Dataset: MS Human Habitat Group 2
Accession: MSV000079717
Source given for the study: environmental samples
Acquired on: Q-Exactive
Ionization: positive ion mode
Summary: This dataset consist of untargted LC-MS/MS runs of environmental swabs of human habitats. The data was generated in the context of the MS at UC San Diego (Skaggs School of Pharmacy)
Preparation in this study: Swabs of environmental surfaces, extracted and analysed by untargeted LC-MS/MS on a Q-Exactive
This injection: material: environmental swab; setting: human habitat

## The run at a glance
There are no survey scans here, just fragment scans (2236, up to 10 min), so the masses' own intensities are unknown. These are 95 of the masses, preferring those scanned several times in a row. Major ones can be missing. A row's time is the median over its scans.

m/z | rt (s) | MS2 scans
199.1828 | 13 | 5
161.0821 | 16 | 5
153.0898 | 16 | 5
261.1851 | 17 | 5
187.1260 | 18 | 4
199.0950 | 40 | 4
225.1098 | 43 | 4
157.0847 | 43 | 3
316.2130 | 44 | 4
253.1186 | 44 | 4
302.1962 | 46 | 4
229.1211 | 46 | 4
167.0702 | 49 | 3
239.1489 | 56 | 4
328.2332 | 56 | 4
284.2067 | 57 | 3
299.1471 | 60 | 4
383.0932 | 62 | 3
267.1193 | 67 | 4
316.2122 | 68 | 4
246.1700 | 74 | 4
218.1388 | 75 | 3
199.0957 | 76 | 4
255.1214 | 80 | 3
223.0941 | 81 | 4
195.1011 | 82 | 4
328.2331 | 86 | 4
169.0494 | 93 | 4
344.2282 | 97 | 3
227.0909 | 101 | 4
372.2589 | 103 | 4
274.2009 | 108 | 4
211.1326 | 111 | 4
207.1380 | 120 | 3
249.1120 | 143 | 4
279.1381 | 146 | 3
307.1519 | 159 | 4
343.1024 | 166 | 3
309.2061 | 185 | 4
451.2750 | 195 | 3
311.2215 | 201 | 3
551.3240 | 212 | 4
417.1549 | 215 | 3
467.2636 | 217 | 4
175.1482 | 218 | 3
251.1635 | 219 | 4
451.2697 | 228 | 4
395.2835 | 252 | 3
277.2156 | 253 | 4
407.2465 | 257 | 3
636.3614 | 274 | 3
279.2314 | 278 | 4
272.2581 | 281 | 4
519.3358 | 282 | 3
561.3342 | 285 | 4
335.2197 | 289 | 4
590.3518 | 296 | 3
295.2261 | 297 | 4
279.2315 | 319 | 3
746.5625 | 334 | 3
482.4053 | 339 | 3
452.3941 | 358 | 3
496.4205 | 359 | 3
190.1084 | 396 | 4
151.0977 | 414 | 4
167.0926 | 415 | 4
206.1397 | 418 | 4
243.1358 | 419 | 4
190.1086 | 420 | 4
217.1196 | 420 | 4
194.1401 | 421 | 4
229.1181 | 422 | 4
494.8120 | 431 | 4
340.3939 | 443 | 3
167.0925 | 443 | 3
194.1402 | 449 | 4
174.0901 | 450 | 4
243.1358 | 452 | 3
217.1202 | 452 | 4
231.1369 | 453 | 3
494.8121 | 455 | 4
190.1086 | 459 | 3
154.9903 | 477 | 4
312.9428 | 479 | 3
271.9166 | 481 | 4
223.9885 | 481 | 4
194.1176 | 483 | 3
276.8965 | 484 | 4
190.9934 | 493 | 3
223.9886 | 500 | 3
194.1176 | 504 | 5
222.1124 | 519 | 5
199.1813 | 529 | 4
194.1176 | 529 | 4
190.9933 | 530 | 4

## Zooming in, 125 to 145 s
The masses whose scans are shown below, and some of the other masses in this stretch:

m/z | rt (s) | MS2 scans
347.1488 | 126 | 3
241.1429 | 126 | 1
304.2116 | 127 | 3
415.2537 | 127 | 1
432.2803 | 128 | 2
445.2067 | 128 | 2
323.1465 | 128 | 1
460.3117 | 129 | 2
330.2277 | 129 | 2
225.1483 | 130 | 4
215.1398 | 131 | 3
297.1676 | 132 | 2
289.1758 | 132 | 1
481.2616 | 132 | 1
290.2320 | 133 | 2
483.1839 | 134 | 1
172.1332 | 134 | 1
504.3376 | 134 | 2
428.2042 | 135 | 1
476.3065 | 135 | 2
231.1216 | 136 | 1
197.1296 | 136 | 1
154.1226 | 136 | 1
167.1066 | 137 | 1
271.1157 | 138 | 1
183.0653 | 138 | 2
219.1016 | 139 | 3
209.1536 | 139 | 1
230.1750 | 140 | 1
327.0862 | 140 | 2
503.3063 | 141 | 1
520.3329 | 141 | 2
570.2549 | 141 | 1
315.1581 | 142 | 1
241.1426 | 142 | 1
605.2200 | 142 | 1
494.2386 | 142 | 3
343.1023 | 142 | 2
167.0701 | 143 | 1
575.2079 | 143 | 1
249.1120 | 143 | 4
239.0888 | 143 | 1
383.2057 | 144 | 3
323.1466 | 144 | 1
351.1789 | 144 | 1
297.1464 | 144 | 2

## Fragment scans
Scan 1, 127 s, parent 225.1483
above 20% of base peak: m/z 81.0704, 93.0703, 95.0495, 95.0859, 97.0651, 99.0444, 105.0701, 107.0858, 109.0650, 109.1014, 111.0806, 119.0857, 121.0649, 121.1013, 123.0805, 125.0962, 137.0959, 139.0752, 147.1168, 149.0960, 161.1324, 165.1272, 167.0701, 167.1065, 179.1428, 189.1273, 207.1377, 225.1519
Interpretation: The ion is C13H21O3+.
Peak formulas, by exact mass: m/z 81.0704 C6H9+; m/z 93.0703 C7H9+; m/z 95.0495 C6H7O+; m/z 95.0859 C7H11+; m/z 97.0651 C6H9O+; m/z 99.0444 C5H7O2+; m/z 105.0701 C8H9+; m/z 107.0858 C8H11+; m/z 109.0650 C7H9O+; m/z 109.1014 C8H13+; m/z 111.0806 C7H11O+; m/z 119.0857 C9H11+; m/z 121.0649 C8H9O+; m/z 137.0959 C9H13O+ (loss of C4H8O2); m/z 139.0752 C8H11O2+ (loss of C5H10O); m/z 147.1168 C11H15+ (loss of C2H6O3); m/z 149.0960 C10H13O+ (loss of C3H8O2); m/z 161.1324 C12H17+ (loss of CH2O2 + H2O); m/z 165.1272 C11H17O+ (loss of C2H4O2); m/z 167.0701 C9H11O3+ (loss of C4H10); m/z 167.1065 C10H15O2+ (loss of C3H6O); m/z 179.1428 C12H19O+ (loss of CH2O2); m/z 189.1273 C13H17O+ (loss of 2 H2O); m/z 207.1377 C13H19O2+ (loss of H2O)

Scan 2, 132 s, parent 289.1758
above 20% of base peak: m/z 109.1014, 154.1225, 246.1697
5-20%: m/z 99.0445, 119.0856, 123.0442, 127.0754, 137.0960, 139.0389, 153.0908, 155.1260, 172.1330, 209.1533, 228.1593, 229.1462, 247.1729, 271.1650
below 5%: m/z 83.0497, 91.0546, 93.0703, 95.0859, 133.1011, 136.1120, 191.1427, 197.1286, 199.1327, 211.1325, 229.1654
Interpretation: Likely formula C13H24N2O5 ([M+H]+, ion C13H25N2O5+).
Peak formulas, by exact mass: m/z 95.0859 C7H11+; m/z 99.0445 C5H7O2+; m/z 109.1014 C8H13+; m/z 119.0856 C9H11+; m/z 123.0442 C7H7O2+; m/z 127.0754 C7H11O2+; m/z 137.0960 C9H13O+; m/z 139.0389 C7H7O3+; m/z 153.0908 C9H13O2+; m/z 154.1225 C9H16NO+; m/z 172.1330 C9H18NO2+; m/z 199.1327 C11H19O3+ (loss of C2H6N2O2); m/z 211.1325 C12H19O3+ (loss of CH6N2O2); m/z 228.1593 C12H22NO3+ (loss of CH3NO2); m/z 246.1697 C12H24NO4+ (loss of HNCO); m/z 271.1650 C13H23N2O4+ (loss of H2O)

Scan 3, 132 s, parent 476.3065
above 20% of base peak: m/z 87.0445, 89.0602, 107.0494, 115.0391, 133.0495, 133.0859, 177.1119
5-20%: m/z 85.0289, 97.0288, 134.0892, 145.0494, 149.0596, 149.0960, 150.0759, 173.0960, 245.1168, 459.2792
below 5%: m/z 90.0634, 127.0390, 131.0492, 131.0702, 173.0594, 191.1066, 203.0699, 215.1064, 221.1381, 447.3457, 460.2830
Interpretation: [M+NH4]+ of C20H42O11, probably decaethylene glycol, OCCOCCOCCOCCOCCOCCOCCOCCOCCOCCO.
Structure candidates for C20H42O11 [M+NH4]+, most likely first: decaethylene glycol, OCCOCCOCCOCCOCCOCCOCCOCCOCCOCCO (0.84); none of these (0.16)
Peak formulas, by exact mass: m/z 85.0289 C4H5O2+; m/z 87.0445 C4H7O2+; m/z 89.0602 C4H9O2+ (*CCOCCO); m/z 97.0288 C5H5O2+; m/z 107.0494 C7H7O+; m/z 115.0391 C5H7O3+; m/z 133.0495 C5H9O4+; m/z 133.0859 C6H13O3+ (*CCOCCOCCO); m/z 145.0494 C6H9O4+; m/z 149.0596 C9H9O2+; m/z 149.0960 C10H13O+; m/z 150.0759 C5H12NO4+; m/z 173.0594 C11H9O2+; m/z 173.0960 C12H13O+; m/z 177.1119 C8H17O4+ (*CCOCCOCCOCCO); m/z 191.1066 C12H15O2+; m/z 203.0699 C12H11O3+; m/z 215.1064 C14H15O2+; m/z 245.1168 C15H17O3+; m/z 459.2792 C20H43O11+ (loss of NH3)

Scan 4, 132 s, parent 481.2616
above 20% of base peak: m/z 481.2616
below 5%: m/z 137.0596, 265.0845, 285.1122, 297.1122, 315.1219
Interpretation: Elutes with scan 3, and the two masses fit one molecule, C20H42O11, as [M+NH4]+ there and [M+Na]+ here. [M+Na]+ of C20H42O11, probably decaethylene glycol, OCCOCCOCCOCCOCCOCCOCCOCCOCCOCCO. Another ion of the same compound would help confirm this.
Peak formulas, by exact mass: m/z 137.0596 C8H9O2+; m/z 481.2616 C20H42NaO11+ (precursor)

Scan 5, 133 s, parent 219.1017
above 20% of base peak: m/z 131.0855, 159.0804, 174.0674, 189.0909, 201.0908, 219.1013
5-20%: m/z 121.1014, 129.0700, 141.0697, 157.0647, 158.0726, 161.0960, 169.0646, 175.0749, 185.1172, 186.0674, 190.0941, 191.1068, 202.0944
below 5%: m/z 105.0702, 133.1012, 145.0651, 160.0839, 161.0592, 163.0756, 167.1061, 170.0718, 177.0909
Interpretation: The ion is C13H15O3+.
Peak formulas, by exact mass: m/z 129.0700 C10H9+ (loss of C3H6O3); m/z 131.0855 C10H11+ (loss of C3H4O3); m/z 141.0697 C11H9+ (loss of C2H6O3); m/z 157.0647 C11H9O+ (loss of C2H6O2); m/z 159.0804 C11H11O+ (loss of C2H4O2); m/z 161.0960 C11H13O+ (loss of C2H2O2); m/z 169.0646 C12H9O+; m/z 174.0674 C11H10O2+•; m/z 175.0749 C11H11O2+ (loss of C2H4O); m/z 177.0909 C11H13O2+ (loss of C2H2O); m/z 186.0674 C12H10O2+•; m/z 189.0909 C12H13O2+ (loss of CH2O); m/z 191.1068 C12H15O2+ (loss of CO); m/z 201.0908 C13H13O2+ (loss of H2O); m/z 219.1013 C13H15O3+ (precursor)

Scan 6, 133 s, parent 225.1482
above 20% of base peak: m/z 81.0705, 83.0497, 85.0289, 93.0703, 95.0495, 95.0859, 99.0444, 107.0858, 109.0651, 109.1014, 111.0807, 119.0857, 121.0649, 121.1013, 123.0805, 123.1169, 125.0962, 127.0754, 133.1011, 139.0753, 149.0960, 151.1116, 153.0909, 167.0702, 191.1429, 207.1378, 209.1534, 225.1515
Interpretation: Likely formula C13H20O3 ([M+H]+, ion C13H21O3+).
Peak formulas, by exact mass: m/z 81.0705 C6H9+; m/z 83.0497 C5H7O+; m/z 85.0289 C4H5O2+; m/z 93.0703 C7H9+; m/z 95.0495 C6H7O+; m/z 95.0859 C7H11+; m/z 99.0444 C5H7O2+; m/z 107.0858 C8H11+; m/z 109.0651 C7H9O+; m/z 109.1014 C8H13+; m/z 111.0807 C7H11O+; m/z 119.0857 C9H11+; m/z 121.0649 C8H9O+; m/z 123.1169 C9H15+; m/z 127.0754 C7H11O2+ (loss of C6H10O); m/z 133.1011 C10H13+ (loss of C3H8O3); m/z 139.0753 C8H11O2+ (loss of C5H10O); m/z 149.0960 C10H13O+ (loss of C3H8O2); m/z 151.1116 C10H15O+ (loss of C3H6O2); m/z 153.0909 C9H13O2+ (loss of C4H8O); m/z 167.0702 C9H11O3+ (loss of C4H10); m/z 207.1378 C13H19O2+ (loss of H2O)

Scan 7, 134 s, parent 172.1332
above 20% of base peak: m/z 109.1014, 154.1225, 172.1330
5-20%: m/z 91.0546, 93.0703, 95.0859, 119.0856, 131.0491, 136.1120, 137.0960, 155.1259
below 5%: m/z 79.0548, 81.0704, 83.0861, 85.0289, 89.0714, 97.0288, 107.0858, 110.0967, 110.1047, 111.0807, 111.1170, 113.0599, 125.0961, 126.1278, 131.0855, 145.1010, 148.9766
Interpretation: The ion is C9H18NO2+.
Peak formulas, by exact mass: m/z 91.0546 C7H7+; m/z 93.0703 C7H9+; m/z 95.0859 C7H11+ (loss of C2H7NO2); m/z 109.1014 C8H13+ (loss of CH5NO2); m/z 111.1170 C8H15+ (loss of CH3NO2); m/z 119.0856 C9H11+ (loss of 2 H2O + NH3); m/z 136.1120 C9H14N+ (loss of 2 H2O); m/z 137.0960 C9H13O+ (loss of H2O + NH3); m/z 154.1225 C9H16NO+ (loss of H2O); m/z 172.1330 C9H18NO2+ (precursor)

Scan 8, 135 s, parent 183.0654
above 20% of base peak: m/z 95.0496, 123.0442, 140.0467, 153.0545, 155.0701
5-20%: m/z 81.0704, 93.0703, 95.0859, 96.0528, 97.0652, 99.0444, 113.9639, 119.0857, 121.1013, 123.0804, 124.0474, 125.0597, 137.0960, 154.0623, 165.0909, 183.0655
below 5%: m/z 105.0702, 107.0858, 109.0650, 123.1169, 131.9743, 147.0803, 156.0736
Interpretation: Likely formula C9H10O4 ([M+H]+, ion C9H11O4+).
Structure candidates for C9H10O4 [M+H]+, most likely first: Syringaldehyde, COc1cc(C=O)cc(OC)c1O (0.29); 5-hydroxy-2,4-dimethoxybenzaldehyde, COc1cc(OC)c(C=O)cc1O (0.03); 4-hydroxy-2,5-dimethoxybenzaldehyde, COc1cc(C=O)c(OC)cc1O (0.03); none of these (0.65)
Peak formulas, by exact mass: m/z 81.0704 C6H9+; m/z 93.0703 C7H9+ (loss of C2H2O4); m/z 95.0496 C6H7O+ (loss of C3H4O3); m/z 95.0859 C7H11+ (loss of C2O4); m/z 97.0652 C6H9O+ (loss of C3H2O3); m/z 99.0444 C5H7O2+ (loss of C4H4O2); m/z 109.0650 C7H9O+ (loss of C2H2O3); m/z 123.0442 C7H7O2+ (loss of C2H4O2); m/z 125.0597 C7H9O2+ (loss of C2H2O2); m/z 140.0467 C7H8O3+•; m/z 153.0545 C8H9O3+ (loss of CH2O); m/z 155.0701 C8H11O3+ (loss of CO); m/z 183.0655 C9H11O4+ (precursor)

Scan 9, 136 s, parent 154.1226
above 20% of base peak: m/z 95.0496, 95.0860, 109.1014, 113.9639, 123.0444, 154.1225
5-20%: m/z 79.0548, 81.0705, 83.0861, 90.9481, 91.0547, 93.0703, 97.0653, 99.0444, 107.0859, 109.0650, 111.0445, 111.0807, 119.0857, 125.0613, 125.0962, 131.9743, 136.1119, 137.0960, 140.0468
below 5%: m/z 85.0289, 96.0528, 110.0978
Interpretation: The ion is C9H16NO+.
Peak formulas, by exact mass: m/z 79.0548 C6H7+ (loss of C3H9NO); m/z 81.0705 C6H9+ (loss of C3H7NO); m/z 83.0861 C6H11+ (loss of C3H5NO); m/z 91.0547 C7H7+; m/z 93.0703 C7H9+ (loss of C2H7NO); m/z 95.0496 C6H7O+ (loss of C3H9N); m/z 95.0860 C7H11+ (loss of C2H5NO); m/z 97.0653 C6H9O+ (loss of C3H7N); m/z 107.0859 C8H11+ (loss of CH5NO); m/z 109.0650 C7H9O+ (loss of C2H7N); m/z 109.1014 C8H13+ (loss of CH3NO); m/z 111.0807 C7H11O+ (loss of C2H5N); m/z 119.0857 C9H11+ (loss of H2O + NH3); m/z 136.1119 C9H14N+ (loss of H2O); m/z 137.0960 C9H13O+ (loss of NH3); m/z 154.1225 C9H16NO+ (precursor)

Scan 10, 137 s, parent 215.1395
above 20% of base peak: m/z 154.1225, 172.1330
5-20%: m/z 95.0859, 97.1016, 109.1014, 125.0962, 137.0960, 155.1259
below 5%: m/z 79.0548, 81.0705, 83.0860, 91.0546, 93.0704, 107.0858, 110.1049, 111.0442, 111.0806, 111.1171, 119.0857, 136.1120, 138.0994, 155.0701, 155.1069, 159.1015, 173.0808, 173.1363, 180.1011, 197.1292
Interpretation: Likely formula C10H18N2O3 ([M+H]+, ion C10H19N2O3+).
Structure candidates for C10H18N2O3 [M+H]+, most likely first: Dethiobiotin, CC1NC(=O)NC1CCCCCC(=O)O (0.39); 2-[1-[(carbamoylamino)methyl]cyclohexyl]acetic acid, NC(=O)NCC1(CC(=O)O)CCCCC1 (0.04); none of these (0.57)
Peak formulas, by exact mass: m/z 95.0859 C7H11+; m/z 97.1016 C7H13+; m/z 107.0858 C8H11+; m/z 109.1014 C8H13+; m/z 119.0857 C9H11+; m/z 137.0960 C9H13O+ (loss of CH6N2O2); m/z 154.1225 C9H16NO+ (loss of CH3NO2); m/z 155.1069 C9H15O2+ (loss of CH4N2O); m/z 172.1330 C9H18NO2+ (loss of HNCO)

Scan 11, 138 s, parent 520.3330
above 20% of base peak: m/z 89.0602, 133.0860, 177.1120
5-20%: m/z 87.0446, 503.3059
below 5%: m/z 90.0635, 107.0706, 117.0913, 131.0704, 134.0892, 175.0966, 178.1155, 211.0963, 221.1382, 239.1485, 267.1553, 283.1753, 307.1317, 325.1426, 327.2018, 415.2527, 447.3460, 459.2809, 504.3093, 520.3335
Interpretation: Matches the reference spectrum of undecaethylene glycol. Formula C22H46O12, ion [M+NH4]+, structure OCCOCCOCCOCCOCCOCCOCCOCCOCCOCCOCCO.
Peak formulas, by exact mass: m/z 87.0446 C4H7O2+; m/z 89.0602 C4H9O2+ (*CCOCCO); m/z 131.0704 C6H11O3+; m/z 133.0860 C6H13O3+ (*CCOCCOCCO); m/z 175.0966 C8H15O4+; m/z 177.1120 C8H17O4+ (*CCOCCOCCOCCO); m/z 221.1382 C10H21O5+ (*CCOCCOCCOCCOCCO); m/z 503.3059 C22H47O12+ (loss of NH3); m/z 520.3335 C22H50NO12+ (precursor)

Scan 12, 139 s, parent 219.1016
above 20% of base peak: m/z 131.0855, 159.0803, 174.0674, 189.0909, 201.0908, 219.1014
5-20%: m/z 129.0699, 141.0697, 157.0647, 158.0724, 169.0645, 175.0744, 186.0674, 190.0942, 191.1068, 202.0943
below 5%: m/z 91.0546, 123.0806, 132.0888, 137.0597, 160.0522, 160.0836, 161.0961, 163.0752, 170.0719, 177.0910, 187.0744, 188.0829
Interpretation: The ion is C13H15O3+. Possibly formed in the source.
Peak formulas, by exact mass: m/z 129.0699 C10H9+ (loss of C3H6O3); m/z 131.0855 C10H11+ (loss of C3H4O3); m/z 141.0697 C11H9+ (loss of C2H6O3); m/z 157.0647 C11H9O+ (loss of C2H6O2); m/z 159.0803 C11H11O+ (loss of C2H4O2); m/z 161.0961 C11H13O+ (loss of C2H2O2); m/z 169.0645 C12H9O+; m/z 174.0674 C11H10O2+•; m/z 186.0674 C12H10O2+•; m/z 189.0909 C12H13O2+ (loss of CH2O); m/z 191.1068 C12H15O2+ (loss of CO); m/z 201.0908 C13H13O2+ (loss of H2O); m/z 219.1014 C13H15O3+ (precursor)

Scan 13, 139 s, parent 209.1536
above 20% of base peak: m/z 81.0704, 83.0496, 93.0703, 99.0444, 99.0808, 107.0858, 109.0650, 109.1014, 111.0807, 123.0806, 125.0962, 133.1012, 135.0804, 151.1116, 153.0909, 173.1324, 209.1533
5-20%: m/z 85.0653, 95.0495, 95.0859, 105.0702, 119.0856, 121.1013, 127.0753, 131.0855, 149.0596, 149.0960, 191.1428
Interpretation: The ion is C13H21O2+.
Peak formulas, by exact mass: m/z 81.0704 C6H9+; m/z 83.0496 C5H7O+; m/z 85.0653 C5H9O+; m/z 93.0703 C7H9+; m/z 95.0495 C6H7O+; m/z 95.0859 C7H11+; m/z 99.0444 C5H7O2+; m/z 99.0808 C6H11O+; m/z 105.0702 C8H9+; m/z 107.0858 C8H11+; m/z 109.0650 C7H9O+; m/z 109.1014 C8H13+; m/z 111.0807 C7H11O+ (loss of C6H10O); m/z 119.0856 C9H11+ (loss of C4H10O2); m/z 127.0753 C7H11O2+ (loss of C6H10); m/z 131.0855 C10H11+; m/z 133.1012 C10H13+ (loss of C3H8O2); m/z 149.0960 C10H13O+ (loss of C3H8O); m/z 151.1116 C10H15O+ (loss of C3H6O); m/z 153.0909 C9H13O2+ (loss of C4H8); m/z 173.1324 C13H17+ (loss of 2 H2O); m/z 191.1428 C13H19O+ (loss of H2O); m/z 209.1533 C13H21O2+ (precursor)

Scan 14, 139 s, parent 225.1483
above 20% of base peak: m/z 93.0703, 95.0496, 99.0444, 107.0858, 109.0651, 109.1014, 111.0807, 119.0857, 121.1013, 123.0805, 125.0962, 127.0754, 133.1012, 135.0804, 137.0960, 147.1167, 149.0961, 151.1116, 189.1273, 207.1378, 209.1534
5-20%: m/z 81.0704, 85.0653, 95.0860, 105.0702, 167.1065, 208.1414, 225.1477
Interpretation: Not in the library, but it fragments like 7-methylidene-10-oxo-4-propan-2-ylundec-5-enoic acid (C=C(C=CC(CCC(=O)O)C(C)C)CCC(C)=O) offset by -28.0313 = -C2H4. Likely C13H20O3, observed as [M+H]+. The link is tentative.
Peak formulas, by exact mass: m/z 81.0704 C6H9+; m/z 85.0653 C5H9O+; m/z 93.0703 C7H9+; m/z 95.0496 C6H7O+; m/z 95.0860 C7H11+; m/z 99.0444 C5H7O2+; m/z 105.0702 C8H9+; m/z 107.0858 C8H11+; m/z 109.0651 C7H9O+; m/z 109.1014 C8H13+; m/z 111.0807 C7H11O+; m/z 119.0857 C9H11+; m/z 127.0754 C7H11O2+ (loss of C6H10O); m/z 133.1012 C10H13+ (loss of C3H8O3); m/z 137.0960 C9H13O+ (loss of C4H8O2); m/z 147.1167 C11H15+ (loss of C2H6O3); m/z 149.0961 C10H13O+ (loss of C3H8O2); m/z 167.1065 C10H15O2+ (loss of C3H6O); m/z 189.1273 C13H17O+ (loss of 2 H2O); m/z 207.1378 C13H19O2+ (loss of H2O); m/z 225.1477 C13H21O3+ (precursor)

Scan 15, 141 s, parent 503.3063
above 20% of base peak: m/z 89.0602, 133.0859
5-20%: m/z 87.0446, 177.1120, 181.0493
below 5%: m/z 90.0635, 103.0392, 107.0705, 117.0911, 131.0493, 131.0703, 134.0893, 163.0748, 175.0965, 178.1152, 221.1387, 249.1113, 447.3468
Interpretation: Comes out with scan 11, and together they fit one molecule, C22H46O12, as [M+NH4]+ there and [M+H]+ here. [M+H]+, C22H46O12, OCCOCCOCCOCCOCCOCCOCCOCCOCCOCCOCCO, undecaethylene glycol [level 2] A positional isomer or stereoisomer could give the same spectrum.
Peak formulas, by exact mass: m/z 87.0446 C4H7O2+; m/z 89.0602 C4H9O2+ (*CCOCCO); m/z 107.0705 C4H11O3+ (*OCCOCCO); m/z 117.0911 C6H13O2+; m/z 131.0703 C6H11O3+; m/z 133.0859 C6H13O3+ (*CCOCCOCCO); m/z 175.0965 C8H15O4+; m/z 177.1120 C8H17O4+ (*CCOCCOCCOCCO); m/z 221.1387 C10H21O5+ (*CCOCCOCCOCCOCCO)

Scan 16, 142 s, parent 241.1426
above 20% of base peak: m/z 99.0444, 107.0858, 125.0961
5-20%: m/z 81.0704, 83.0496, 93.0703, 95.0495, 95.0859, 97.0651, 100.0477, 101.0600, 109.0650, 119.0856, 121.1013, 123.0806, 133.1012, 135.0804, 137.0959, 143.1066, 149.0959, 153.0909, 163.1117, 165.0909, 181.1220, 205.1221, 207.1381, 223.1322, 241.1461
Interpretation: Likely formula C13H20O4 ([M+H]+, ion C13H21O4+).
Structure candidates for C13H20O4 [M+H]+, most likely first: 6,6-dimethylundecane-2,5,7,10-tetrone, CC(=O)CCC(=O)C(C)(C)C(=O)CCC(C)=O (in silico) (0.13); tridecane-2,5,9,12-tetrone, CC(=O)CCC(=O)CCCC(=O)CCC(C)=O (0.08); CC12CCC3(OO1)C(C)(C)CCC(=O)C3(C)O2 (0.03); none of these (0.76)
Peak formulas, by exact mass: m/z 81.0704 C6H9+; m/z 83.0496 C5H7O+; m/z 93.0703 C7H9+; m/z 95.0495 C6H7O+; m/z 95.0859 C7H11+; m/z 97.0651 C6H9O+; m/z 99.0444 C5H7O2+; m/z 101.0600 C5H9O2+; m/z 107.0858 C8H11+; m/z 109.0650 C7H9O+; m/z 119.0856 C9H11+; m/z 133.1012 C10H13+; m/z 137.0959 C9H13O+; m/z 143.1066 C8H15O2+ (loss of C5H6O2); m/z 149.0959 C10H13O+ (loss of C3H8O3); m/z 153.0909 C9H13O2+ (loss of C4H8O2); m/z 163.1117 C11H15O+ (loss of C2H6O3); m/z 165.0909 C10H13O2+ (loss of C3H8O2); m/z 181.1220 C11H17O2+ (loss of C2H4O2); m/z 205.1221 C13H17O2+ (loss of 2 H2O); m/z 223.1322 C13H19O3+ (loss of H2O); m/z 241.1461 C13H21O4+ (precursor)

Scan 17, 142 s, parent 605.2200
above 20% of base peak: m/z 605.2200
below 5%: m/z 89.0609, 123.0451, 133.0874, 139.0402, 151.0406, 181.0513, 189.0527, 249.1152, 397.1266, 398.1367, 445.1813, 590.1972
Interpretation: The ion is C28H38NaO13+.

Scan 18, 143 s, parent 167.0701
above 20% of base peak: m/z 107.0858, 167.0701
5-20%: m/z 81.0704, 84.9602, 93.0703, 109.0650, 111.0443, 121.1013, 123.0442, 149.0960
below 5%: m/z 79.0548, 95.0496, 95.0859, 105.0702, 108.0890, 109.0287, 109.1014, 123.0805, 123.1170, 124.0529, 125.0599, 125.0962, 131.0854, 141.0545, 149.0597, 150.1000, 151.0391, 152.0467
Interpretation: Likely formula C9H10O3 ([M+H]+, ion C9H11O3+).
Peak formulas, by exact mass: m/z 79.0548 C6H7+ (loss of C3H4O3); m/z 81.0704 C6H9+ (loss of C3H2O3); m/z 93.0703 C7H9+ (loss of C2H2O3); m/z 95.0496 C6H7O+ (loss of C3H4O2); m/z 95.0859 C7H11+ (loss of C2O3); m/z 105.0702 C8H9+ (loss of CH2O3); m/z 109.0287 C6H5O2+ (loss of C3H6O); m/z 109.0650 C7H9O+ (loss of C2H2O2); m/z 111.0443 C6H7O2+ (loss of C3H4O); m/z 123.0442 C7H7O2+ (loss of C2H4O); m/z 124.0529 C7H8O2+•; m/z 125.0599 C7H9O2+ (loss of C2H2O); m/z 141.0545 C7H9O3+ (loss of C2H2); m/z 149.0597 C9H9O2+ (loss of H2O); m/z 151.0391 C8H7O3+ (loss of CH4); m/z 152.0467 C8H8O3+•; m/z 167.0701 C9H11O3+ (precursor)

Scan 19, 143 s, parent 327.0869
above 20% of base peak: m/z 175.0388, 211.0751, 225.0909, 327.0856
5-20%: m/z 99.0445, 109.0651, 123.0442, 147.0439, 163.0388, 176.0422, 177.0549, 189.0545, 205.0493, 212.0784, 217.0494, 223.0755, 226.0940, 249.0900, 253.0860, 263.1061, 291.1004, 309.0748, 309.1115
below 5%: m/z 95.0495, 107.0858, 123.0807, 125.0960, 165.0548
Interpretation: The ion is C18H15O6+.
Peak formulas, by exact mass: m/z 95.0495 C6H7O+; m/z 99.0445 C5H7O2+; m/z 109.0651 C7H9O+; m/z 123.0442 C7H7O2+; m/z 147.0439 C9H7O2+; m/z 163.0388 C9H7O3+; m/z 165.0548 C9H9O3+; m/z 175.0388 C10H7O3+; m/z 177.0549 C10H9O3+; m/z 189.0545 C11H9O3+; m/z 205.0493 C11H9O4+; m/z 211.0751 C14H11O2+; m/z 217.0494 C12H9O4+; m/z 223.0755 C15H11O2+; m/z 225.0909 C15H13O2+; m/z 253.0860 C16H13O3+ (loss of C2H2O3); m/z 309.0748 C18H13O5+ (loss of H2O); m/z 327.0856 C18H15O6+ (precursor)

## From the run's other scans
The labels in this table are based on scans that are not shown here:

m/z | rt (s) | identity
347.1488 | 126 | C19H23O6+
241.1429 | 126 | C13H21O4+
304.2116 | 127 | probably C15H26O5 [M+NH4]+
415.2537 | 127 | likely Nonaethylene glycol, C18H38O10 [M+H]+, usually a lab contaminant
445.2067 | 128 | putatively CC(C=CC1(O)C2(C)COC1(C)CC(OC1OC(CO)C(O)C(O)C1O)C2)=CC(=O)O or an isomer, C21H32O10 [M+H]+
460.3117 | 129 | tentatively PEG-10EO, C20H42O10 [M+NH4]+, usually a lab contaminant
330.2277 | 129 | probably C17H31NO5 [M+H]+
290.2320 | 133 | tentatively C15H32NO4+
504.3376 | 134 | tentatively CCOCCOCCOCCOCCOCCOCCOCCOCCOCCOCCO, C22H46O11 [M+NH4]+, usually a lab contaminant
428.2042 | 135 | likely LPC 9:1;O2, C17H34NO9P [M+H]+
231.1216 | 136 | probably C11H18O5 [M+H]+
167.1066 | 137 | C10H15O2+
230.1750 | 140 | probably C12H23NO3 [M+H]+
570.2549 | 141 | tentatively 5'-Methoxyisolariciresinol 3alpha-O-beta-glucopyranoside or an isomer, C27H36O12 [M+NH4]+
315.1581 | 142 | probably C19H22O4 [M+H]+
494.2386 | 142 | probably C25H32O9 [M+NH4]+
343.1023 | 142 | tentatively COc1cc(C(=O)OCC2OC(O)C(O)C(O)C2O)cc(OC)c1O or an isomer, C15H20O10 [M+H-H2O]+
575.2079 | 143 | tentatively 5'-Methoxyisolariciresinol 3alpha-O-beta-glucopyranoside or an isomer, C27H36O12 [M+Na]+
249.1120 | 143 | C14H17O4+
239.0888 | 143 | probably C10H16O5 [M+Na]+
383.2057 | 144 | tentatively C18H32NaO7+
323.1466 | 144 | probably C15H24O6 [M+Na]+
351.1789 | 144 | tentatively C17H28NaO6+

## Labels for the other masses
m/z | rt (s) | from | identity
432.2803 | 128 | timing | probably [M+NH4]+ of the molecule that gives 415.2537 (likely Nonaethylene glycol), usually a lab contaminant
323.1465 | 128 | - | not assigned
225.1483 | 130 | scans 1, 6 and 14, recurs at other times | probably C13H20O3 [M+H]+ (perhaps background, or a peak's tail)
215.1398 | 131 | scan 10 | probably C10H18N2O3 [M+H]+
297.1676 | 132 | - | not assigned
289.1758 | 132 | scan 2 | probably C13H24N2O5 [M+H]+
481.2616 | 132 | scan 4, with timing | probably [M+Na]+ of the molecule that gives 476.3065 (likely decaethylene glycol), usually a lab contaminant
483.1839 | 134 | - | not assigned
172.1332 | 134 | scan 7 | C9H18NO2+
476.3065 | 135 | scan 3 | likely decaethylene glycol, C20H42O11 [M+NH4]+, usually a lab contaminant
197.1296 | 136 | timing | probably [M+H-H2O]+ of the molecule that gives 215.1398 (C10H18N2O3)
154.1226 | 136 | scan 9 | C9H16NO+
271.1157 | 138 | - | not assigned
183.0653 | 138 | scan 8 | probably C9H10O4 [M+H]+
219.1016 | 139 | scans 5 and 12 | C13H15O3+
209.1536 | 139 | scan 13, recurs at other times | C13H21O2+ (perhaps background, or a peak's tail)
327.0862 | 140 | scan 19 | C18H15O6+
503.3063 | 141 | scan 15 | putatively undecaethylene glycol, C22H46O12 [M+H]+, usually a lab contaminant
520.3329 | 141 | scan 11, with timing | probably [M+NH4]+ of the molecule that gives 503.3063 (putatively undecaethylene glycol), usually a lab contaminant
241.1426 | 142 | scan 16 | probably C13H20O4 [M+H]+
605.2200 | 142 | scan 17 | probably C28H38NaO13+
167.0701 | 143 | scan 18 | probably C9H10O3 [M+H]+
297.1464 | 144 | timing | probably [M+H-H2O]+ of the molecule that gives 315.1581 (C19H22O4)

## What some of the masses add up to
- At 127 s, 2 masses probably come from one molecule, likely Nonaethylene glycol (C18H38O10), usually a lab contaminant: 415.2537 [M+H]+ and 432.2803 [M+NH4]+.
- At 131 s, 2 masses probably come from one molecule, C10H18N2O3: 215.1398 [M+H]+ and 197.1296 [M+H-H2O]+.
- At 135 s, 2 masses probably come from one molecule, likely decaethylene glycol (C20H42O11), usually a lab contaminant: 476.3065 [M+NH4]+ and 481.2616 [M+Na]+.
- At 141 s, 2 masses probably come from one molecule, putatively undecaethylene glycol (C22H46O12), usually a lab contaminant: 503.3063 [M+H]+ and 520.3329 [M+NH4]+.
- At 142 s, 2 masses probably come from one molecule, C19H22O4: 315.1581 [M+H]+ and 297.1464 [M+H-H2O]+.